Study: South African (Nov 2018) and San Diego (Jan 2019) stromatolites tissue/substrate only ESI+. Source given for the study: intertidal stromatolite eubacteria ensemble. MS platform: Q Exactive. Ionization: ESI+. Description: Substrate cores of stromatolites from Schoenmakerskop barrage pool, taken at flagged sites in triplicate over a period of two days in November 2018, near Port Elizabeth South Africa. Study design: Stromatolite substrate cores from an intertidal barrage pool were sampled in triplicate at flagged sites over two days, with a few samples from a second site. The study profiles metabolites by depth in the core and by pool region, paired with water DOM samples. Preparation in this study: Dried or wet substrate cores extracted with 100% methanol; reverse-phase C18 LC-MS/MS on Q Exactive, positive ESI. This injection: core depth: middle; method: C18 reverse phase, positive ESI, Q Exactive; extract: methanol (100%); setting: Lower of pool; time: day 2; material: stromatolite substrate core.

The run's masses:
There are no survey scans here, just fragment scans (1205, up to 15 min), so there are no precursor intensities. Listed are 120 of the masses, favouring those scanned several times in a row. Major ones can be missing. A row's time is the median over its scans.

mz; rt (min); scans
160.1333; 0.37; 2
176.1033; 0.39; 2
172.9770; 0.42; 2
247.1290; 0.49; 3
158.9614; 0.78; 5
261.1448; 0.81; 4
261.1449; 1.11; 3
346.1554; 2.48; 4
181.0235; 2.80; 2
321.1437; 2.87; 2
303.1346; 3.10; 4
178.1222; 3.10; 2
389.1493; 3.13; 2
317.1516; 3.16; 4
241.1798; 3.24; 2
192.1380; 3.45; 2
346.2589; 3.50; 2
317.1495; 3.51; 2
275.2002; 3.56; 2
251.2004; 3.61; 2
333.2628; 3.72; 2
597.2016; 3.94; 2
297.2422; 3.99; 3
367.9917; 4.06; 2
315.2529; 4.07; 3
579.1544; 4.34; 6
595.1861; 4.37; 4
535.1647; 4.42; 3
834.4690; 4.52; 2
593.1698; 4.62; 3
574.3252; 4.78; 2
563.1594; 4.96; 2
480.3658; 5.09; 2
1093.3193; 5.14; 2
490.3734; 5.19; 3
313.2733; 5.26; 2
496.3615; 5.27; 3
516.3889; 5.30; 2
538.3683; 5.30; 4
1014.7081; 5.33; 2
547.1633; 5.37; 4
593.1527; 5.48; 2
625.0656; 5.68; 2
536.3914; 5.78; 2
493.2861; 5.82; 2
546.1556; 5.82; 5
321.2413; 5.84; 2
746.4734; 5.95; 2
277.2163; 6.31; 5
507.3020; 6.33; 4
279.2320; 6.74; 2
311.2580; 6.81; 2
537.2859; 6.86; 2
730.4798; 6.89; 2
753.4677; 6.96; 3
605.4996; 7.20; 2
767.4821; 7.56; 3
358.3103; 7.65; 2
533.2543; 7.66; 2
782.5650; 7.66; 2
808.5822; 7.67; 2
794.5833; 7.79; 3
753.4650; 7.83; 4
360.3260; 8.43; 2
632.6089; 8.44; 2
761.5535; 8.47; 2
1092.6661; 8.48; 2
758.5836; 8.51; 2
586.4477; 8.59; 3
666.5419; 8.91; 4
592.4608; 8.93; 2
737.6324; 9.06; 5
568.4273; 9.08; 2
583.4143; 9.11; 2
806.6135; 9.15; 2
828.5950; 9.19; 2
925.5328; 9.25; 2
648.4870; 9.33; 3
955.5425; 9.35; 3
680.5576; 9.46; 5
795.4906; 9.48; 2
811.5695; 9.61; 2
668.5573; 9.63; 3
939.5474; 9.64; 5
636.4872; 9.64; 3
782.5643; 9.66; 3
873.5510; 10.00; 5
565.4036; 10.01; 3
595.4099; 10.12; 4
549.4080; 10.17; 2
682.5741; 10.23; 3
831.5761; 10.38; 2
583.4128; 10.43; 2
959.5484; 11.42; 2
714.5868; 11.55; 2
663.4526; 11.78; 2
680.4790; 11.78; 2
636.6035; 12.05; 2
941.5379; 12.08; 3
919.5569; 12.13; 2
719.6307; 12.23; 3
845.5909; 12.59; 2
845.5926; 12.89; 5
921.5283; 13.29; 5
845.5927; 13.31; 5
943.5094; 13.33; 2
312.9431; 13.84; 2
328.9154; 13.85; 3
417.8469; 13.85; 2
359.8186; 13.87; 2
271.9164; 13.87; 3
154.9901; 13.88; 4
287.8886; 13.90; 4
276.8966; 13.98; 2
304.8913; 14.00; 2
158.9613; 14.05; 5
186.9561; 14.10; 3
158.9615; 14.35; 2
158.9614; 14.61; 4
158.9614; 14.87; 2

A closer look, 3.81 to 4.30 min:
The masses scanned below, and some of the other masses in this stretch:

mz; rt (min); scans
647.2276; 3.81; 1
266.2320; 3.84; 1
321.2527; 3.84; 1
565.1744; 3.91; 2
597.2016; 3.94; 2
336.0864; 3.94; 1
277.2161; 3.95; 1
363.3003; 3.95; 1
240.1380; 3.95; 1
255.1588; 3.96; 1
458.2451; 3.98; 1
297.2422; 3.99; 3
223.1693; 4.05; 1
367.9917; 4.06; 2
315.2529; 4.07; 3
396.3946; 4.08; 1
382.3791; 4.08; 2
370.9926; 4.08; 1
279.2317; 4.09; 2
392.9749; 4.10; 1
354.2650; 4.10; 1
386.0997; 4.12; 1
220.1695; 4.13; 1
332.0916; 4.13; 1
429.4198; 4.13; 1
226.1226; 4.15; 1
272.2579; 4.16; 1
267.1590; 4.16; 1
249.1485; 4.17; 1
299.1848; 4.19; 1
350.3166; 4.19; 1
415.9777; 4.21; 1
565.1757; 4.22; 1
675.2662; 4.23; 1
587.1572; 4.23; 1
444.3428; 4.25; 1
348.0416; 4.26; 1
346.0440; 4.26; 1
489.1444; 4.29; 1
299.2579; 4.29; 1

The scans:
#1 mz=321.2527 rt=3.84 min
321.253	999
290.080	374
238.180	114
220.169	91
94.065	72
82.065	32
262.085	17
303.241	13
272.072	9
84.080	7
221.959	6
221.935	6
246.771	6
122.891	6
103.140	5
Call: Ion formula probably C19H33N2O2+. This scan alone may not settle the call.

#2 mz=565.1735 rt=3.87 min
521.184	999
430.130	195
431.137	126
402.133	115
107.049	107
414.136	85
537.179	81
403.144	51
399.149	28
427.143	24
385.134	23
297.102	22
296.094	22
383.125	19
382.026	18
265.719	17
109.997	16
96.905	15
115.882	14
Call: Neutral losses: CO2 to 521.184. By mass alone: 107.049 C7H7O+. Candidate ion formulas, none certain: C34H26N2NaO5+, score 0.09.

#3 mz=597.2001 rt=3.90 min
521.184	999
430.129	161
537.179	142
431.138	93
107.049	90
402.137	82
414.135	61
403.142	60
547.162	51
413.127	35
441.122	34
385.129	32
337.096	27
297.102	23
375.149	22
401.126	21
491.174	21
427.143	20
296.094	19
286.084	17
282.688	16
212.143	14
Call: Neutral losses: C2H4O2 to 537.179. By mass alone: 107.049 C7H7O+.

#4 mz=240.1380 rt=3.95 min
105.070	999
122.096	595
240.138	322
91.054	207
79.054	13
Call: Likely 2-phenyl-N-(2-phenylethyl)acetamide, O=C(Cc1ccccc1)NCCc1ccccc1 (C16H17NO, [M+H]+).
Possible structures for C16H17NO [M+H]+ (probability):
- 2-phenyl-N-(2-phenylethyl)acetamide, O=C(Cc1ccccc1)NCCc1ccccc1, p=0.72
- not listed, p=0.28
Assigned peaks:
- 240.138 = precursor
- 122.096 = C8H12N+ (piece *NCCc1ccccc1)
- 105.070 = C8H9+ (piece *CCc1ccccc1)
- 91.054 = C7H7+ benzyl/tropylium

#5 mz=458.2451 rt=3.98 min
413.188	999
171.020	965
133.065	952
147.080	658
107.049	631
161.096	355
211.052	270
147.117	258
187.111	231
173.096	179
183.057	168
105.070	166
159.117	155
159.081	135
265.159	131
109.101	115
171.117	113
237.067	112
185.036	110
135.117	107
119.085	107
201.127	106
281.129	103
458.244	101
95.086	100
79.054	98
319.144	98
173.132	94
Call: Neutral losses: C2H7N to 413.188. By mass alone: 173.132 C13H17+, 171.117 C13H15+, 159.117 C12H15+, 147.117 C11H15+, 135.117 C10H15+, 119.085 C9H11+, 109.101 C8H13+, 107.049 C7H7O+, 105.070 C8H9+, 95.086 C7H11+, 79.054 C6H7+. Candidate ion formulas, none certain: C26H37NO4P+, score 0.24.

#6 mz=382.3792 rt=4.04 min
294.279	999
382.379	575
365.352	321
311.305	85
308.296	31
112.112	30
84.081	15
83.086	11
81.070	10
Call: Ion C23H48N3O+, likely [M+H]+ of C23H47N3O; structure open.
Assigned peaks:
- 382.379 = precursor
- 365.352 = C23H45N2O+ (NH3 lost)
- 311.305 = C19H39N2O+ (C4H9N lost)
- 294.279 = C19H36NO+ (C4H12N2 lost)

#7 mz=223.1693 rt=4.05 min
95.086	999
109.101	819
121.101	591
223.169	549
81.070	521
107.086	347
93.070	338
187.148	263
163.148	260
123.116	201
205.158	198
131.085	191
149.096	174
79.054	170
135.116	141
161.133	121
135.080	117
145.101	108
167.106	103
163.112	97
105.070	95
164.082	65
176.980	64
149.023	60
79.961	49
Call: Ion formula C14H23O2+; adduct and structure open.
Assigned peaks:
- 223.169 = precursor
- 205.158 = C14H21O+ (H2O lost)
- 187.148 = C14H19+ (2 H2O lost)
- 167.106 = C10H15O2+ (C4H8 lost)
- 163.148 = C12H19+ (C2H4O2 lost)
- 163.112 = C11H15O+ (C3H8O lost)
- 161.133 = C12H17+ (C2H6O2 lost)
- 149.096 = C10H13O+ (C4H10O lost)
- 145.101 = C11H13+
- 135.116 = C10H15+ (C4H8O2 lost)
- 135.080 = C9H11O+ (C5H12O lost)
- 123.116 = C9H15+
- 121.101 = C9H13+
- 109.101 = C8H13+
- 107.086 = C8H11+
- 105.070 = C8H9+
- 95.086 = C7H11+
- 93.070 = C7H9+
- 81.070 = C6H9+
- 79.054 = C6H7+

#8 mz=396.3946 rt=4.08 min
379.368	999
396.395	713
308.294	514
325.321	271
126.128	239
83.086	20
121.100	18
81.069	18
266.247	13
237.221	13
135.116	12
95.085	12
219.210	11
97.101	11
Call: Ion C24H50N3O+, likely [M+H]+ of C24H49N3O; structure open.
Assigned peaks:
- 396.395 = precursor
- 379.368 = C24H47N2O+ (NH3 lost)
- 325.321 = C20H41N2O+ (C4H9N lost)
- 308.294 = C20H38NO+ (C4H12N2 lost)
- 126.128 = C8H16N+

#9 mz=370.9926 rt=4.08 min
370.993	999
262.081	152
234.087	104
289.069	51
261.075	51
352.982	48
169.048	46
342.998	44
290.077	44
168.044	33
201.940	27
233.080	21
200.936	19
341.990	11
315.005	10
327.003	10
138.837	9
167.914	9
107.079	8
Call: Neutral losses: H2O to 352.982, CO to 342.998.

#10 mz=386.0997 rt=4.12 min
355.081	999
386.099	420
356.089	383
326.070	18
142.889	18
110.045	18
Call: Neutral losses: CH2O to 356.089. Candidate ion formulas, none certain: C16H21NO8P+, score 0.67; C21H17NNaO5+, score 0.19; C17H21ClNO7+, score 0.08.

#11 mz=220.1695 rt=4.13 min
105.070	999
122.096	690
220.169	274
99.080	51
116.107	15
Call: Ion C14H22NO+, likely [M+H]+ of C14H21NO; structure open. Likely class: Fatty Acyls.
Possible structures for C14H21NO [M+H]+ (probability):
- 3-methyl-N-(2-phenylethyl)pentanamide, CCC(C)CC(=O)NCCc1ccccc1, p=0.13
- Phenylethylamide 219.2, CCCCCC(=O)NCCc1ccccc1, p=0.09
- not listed, p=0.78
Assigned peaks:
- 220.169 = precursor
- 122.096 = C8H12N+ (C6H10O lost)
- 105.070 = C8H9+
- 99.080 = C6H11O+

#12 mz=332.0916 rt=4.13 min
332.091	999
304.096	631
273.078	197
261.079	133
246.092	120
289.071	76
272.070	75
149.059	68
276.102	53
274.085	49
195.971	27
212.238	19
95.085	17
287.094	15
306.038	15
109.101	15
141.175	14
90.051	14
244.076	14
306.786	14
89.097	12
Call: Ion formula C20H14NO4+; adduct and structure open.
Possible structures (probability):
- Sanguinarine, C[n+]1cc2c3c(ccc2c2ccc4cc5c(cc4c21)OCO5)OCO3 as [M]+, p=0.12
- COc1cccc2c1oc(=O)c1nc3c(cc12)COc1ccccc1-3 as [M+H]+, p=0.05
- Cc1c2ccc3c(c2c[n+]2ccc4cc5c(cc4c12)OCO5)OCO3 as [M]+, p=0.05
- COc1ccc(-c2oc3c(c2CC(=O)O)c(=O)[nH]c2ccccc23)cc1 as [M+H-H2O]+, p=0.04
- COc1ccc2c(c1)-c1nc3c(=O)oc4ccccc4c3cc1CO2 as [M+H]+, p=0.04
- not listed, p=0.70
Assigned peaks:
- 332.091 = precursor
- 304.096 = C19H14NO3+ (CO lost)
- 276.102 = C18H14NO2+ (C2O2 lost)
- 274.085 = C18H12NO2+ (C2H2O2 lost)
- 273.078 = C18H11NO2+•
- 272.070 = C18H10NO2+ (C2H4O2 lost)
- 261.079 = C17H11NO2+•
- 246.092 = C17H12NO+ (C3H2O3 lost)

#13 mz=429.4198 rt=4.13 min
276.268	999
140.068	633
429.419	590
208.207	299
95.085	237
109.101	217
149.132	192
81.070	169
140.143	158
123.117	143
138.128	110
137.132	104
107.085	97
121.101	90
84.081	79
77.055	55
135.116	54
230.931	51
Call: [M+H]+ of C29H52N2; a weak lead is CC(C)=CCNCCCCN(CC=C(C)C)CC1C(C)=CCC2C(C)(C)CCCC12C or something close to it.
Possible structures for C29H52N2 [M+H]+ (probability):
- CC(C)=CCNCCCCN(CC=C(C)C)CC1C(C)=CCC2C(C)(C)CCCC12C, p=0.19
- CC(C)=CCCC(C)=CCCC(C)=CCNCCCCNCC=C(C)CCC=C(C)C (in silico), p=0.10
- not listed, p=0.71
Assigned peaks:
- 429.419 = precursor
- 276.268 = C19H34N+
- 208.207 = C14H26N+
- 149.132 = C11H17+
- 140.143 = C9H18N+
- 138.128 = C9H16N+
- 137.132 = C10H17+
- 135.116 = C10H15+
- 123.117 = C9H15+
- 121.101 = C9H13+
- 109.101 = C8H13+
- 107.085 = C8H11+
- 95.085 = C7H11+
- 84.081 = C5H10N+
- 81.070 = C6H9+

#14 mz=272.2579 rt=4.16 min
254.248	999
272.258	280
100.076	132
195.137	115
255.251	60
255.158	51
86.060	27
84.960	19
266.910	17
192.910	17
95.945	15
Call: Ion C16H34NO2+, likely [M+H]+ of C16H33NO2; structure open.
Possible structures for C16H33NO2 [M+H]+ (probability):
- CCCCCCCCCCCCN1CCOC(O)C1 (in silico), p=0.11
- not listed, p=0.89
Assigned peaks:
- 272.258 = precursor
- 254.248 = C16H32NO+ (H2O lost)
- 100.076 = C5H10NO+

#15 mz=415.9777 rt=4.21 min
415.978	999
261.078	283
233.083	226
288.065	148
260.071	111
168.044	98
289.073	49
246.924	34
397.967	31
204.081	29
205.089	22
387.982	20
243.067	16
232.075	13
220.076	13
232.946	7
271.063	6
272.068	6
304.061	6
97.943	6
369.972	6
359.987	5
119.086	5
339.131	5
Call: Neutral losses: H2O to 397.967. Candidate ion formulas, none certain: C18H11BrNO6+, score 0.08.

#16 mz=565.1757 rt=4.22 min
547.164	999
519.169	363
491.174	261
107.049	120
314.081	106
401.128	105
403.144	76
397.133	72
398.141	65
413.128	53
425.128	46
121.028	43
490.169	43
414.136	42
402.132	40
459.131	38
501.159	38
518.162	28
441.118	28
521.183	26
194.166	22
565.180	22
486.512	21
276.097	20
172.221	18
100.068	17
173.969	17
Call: Ion C36H25N2O5+, likely [M+H]+ of C36H24N2O5; structure open. Likely class: Indoles and derivatives.
Possible structures for C36H24N2O5 [M+H]+ (probability):
- O=C1C(=Cc2ccc(O)cc2)c2[nH]c3ccccc3c2C1=C1C(=O)C(O)(Cc2ccc(O)cc2)c2[nH]c3ccccc3c21, p=0.24
- O=C1C(=Cc2ccc(O)cc2)c2[nH]c3ccccc3c2C1=C1C(=O)C(O)(C(O)c2ccccc2)c2[nH]c3ccccc3c21 (in silico), p=0.06
- not listed, p=0.70
Assigned peaks:
- 565.180 = precursor
- 547.164 = C36H23N2O4+ (H2O lost)
- 519.169 = C35H23N2O3+ (CH2O2 lost)
- 491.174 = C34H23N2O2+ (C2H2O3 lost)
- 425.128 = C29H17N2O2+
- 413.128 = C28H17N2O2+
- 403.144 = C27H19N2O2+
- 401.128 = C27H17N2O2+
- 397.133 = C28H17N2O+
- 314.081 = C20H12NO3+
- 121.028 = C7H5O2+
- 107.049 = C7H7O+

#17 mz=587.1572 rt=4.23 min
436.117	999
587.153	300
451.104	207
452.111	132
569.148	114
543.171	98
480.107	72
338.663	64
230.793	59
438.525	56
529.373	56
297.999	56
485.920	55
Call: Appears at about the same time as scan 16, and the two masses fit one molecule, C36H24N2O5, as [M+H]+ there and [M+Na]+ here. That would make the ion C36H24N2NaO5+.
Assigned peaks:
- 587.153 = precursor
- 569.148 = C36H22N2NaO4+ (H2O lost)
- 452.111 = C28H17N2NaO3+•
- 451.104 = C28H16N2NaO3+
- 436.117 = C27H18NO5+

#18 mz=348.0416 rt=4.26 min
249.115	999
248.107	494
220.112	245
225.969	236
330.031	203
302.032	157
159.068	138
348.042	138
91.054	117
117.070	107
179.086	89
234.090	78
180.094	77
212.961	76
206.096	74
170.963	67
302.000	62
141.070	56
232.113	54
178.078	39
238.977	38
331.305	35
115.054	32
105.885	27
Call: Neutral losses: H2O to 330.031. By mass alone: 141.070 C11H9+, 117.070 C9H9+, 91.054 C7H7+.

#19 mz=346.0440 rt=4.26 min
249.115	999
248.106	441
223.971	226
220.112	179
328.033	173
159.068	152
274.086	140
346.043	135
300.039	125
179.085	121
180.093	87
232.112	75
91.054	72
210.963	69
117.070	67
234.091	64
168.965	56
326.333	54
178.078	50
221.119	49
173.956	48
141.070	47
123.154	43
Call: Ion C17H17BrNO2+, likely [M+H]+ of C17H16BrNO2; structure open.
Assigned peaks:
- 346.043 = precursor
- 328.033 = C17H15BrNO+ (H2O lost)
- 300.039 = C16H15BrN+ (CH2O2 lost)
- 249.115 = C17H15NO+•
- 248.106 = C17H14NO+
- 234.091 = C16H12NO+
- 232.112 = C17H14N+
- 223.971 = C9H7BrNO+
- 220.112 = C16H14N+
- 179.085 = C14H11+
- 168.965 = C7H6Br+
- 159.068 = C10H9NO+•
- 141.070 = C11H9+
- 117.070 = C9H9+
- 91.054 = C7H7+

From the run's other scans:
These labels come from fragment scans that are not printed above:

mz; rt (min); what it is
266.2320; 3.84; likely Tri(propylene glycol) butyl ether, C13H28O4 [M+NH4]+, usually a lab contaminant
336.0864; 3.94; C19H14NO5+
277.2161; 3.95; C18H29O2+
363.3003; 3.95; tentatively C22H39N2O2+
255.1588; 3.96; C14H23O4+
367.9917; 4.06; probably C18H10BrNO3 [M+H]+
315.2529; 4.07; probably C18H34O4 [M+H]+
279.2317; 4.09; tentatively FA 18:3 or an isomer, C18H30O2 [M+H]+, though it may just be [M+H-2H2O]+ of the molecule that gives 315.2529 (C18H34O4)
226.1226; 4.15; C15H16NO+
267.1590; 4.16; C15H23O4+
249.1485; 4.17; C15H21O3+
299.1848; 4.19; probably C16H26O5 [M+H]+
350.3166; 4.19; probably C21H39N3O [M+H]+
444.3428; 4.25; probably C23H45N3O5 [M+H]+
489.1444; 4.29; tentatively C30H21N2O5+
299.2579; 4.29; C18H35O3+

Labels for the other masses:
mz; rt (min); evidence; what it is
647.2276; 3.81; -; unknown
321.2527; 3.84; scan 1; tentatively C19H33N2O2+
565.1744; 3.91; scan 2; unknown
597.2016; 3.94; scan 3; unknown
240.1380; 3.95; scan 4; likely 2-phenyl-N-(2-phenylethyl)acetamide, C16H17NO [M+H]+
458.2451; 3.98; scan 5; unknown
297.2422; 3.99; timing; probably [M+H-H2O]+ of the molecule that gives 315.2529 (C18H34O4)
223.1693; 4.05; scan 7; C14H23O2+
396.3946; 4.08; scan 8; probably C24H49N3O [M+H]+
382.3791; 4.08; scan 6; probably C23H47N3O [M+H]+
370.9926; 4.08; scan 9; unknown
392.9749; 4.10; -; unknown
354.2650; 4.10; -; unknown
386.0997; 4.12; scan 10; unknown
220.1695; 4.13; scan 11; probably C14H21NO [M+H]+
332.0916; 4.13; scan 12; C20H14NO4+
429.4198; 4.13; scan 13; tentatively CC(C)=CCNCCCCN(CC=C(C)C)CC1C(C)=CCC2C(C)(C)CCCC12C or an isomer, C29H52N2 [M+H]+
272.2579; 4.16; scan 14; probably C16H33NO2 [M+H]+
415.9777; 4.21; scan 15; unknown
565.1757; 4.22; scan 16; probably C36H24N2O5 [M+H]+
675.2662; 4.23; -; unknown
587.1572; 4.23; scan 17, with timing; probably [M+Na]+ of the molecule that gives 565.1757 (C36H24N2O5)
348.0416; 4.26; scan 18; unknown
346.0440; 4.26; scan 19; probably C17H16BrNO2 [M+H]+

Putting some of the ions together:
- At 4.07 min, 2 masses probably come from one molecule, C18H34O4: 315.2529 [M+H]+ and 297.2422 [M+H-H2O]+.
- At 4.22 min, 2 masses probably come from one molecule, C36H24N2O5: 565.1757 [M+H]+ and 587.1572 [M+Na]+.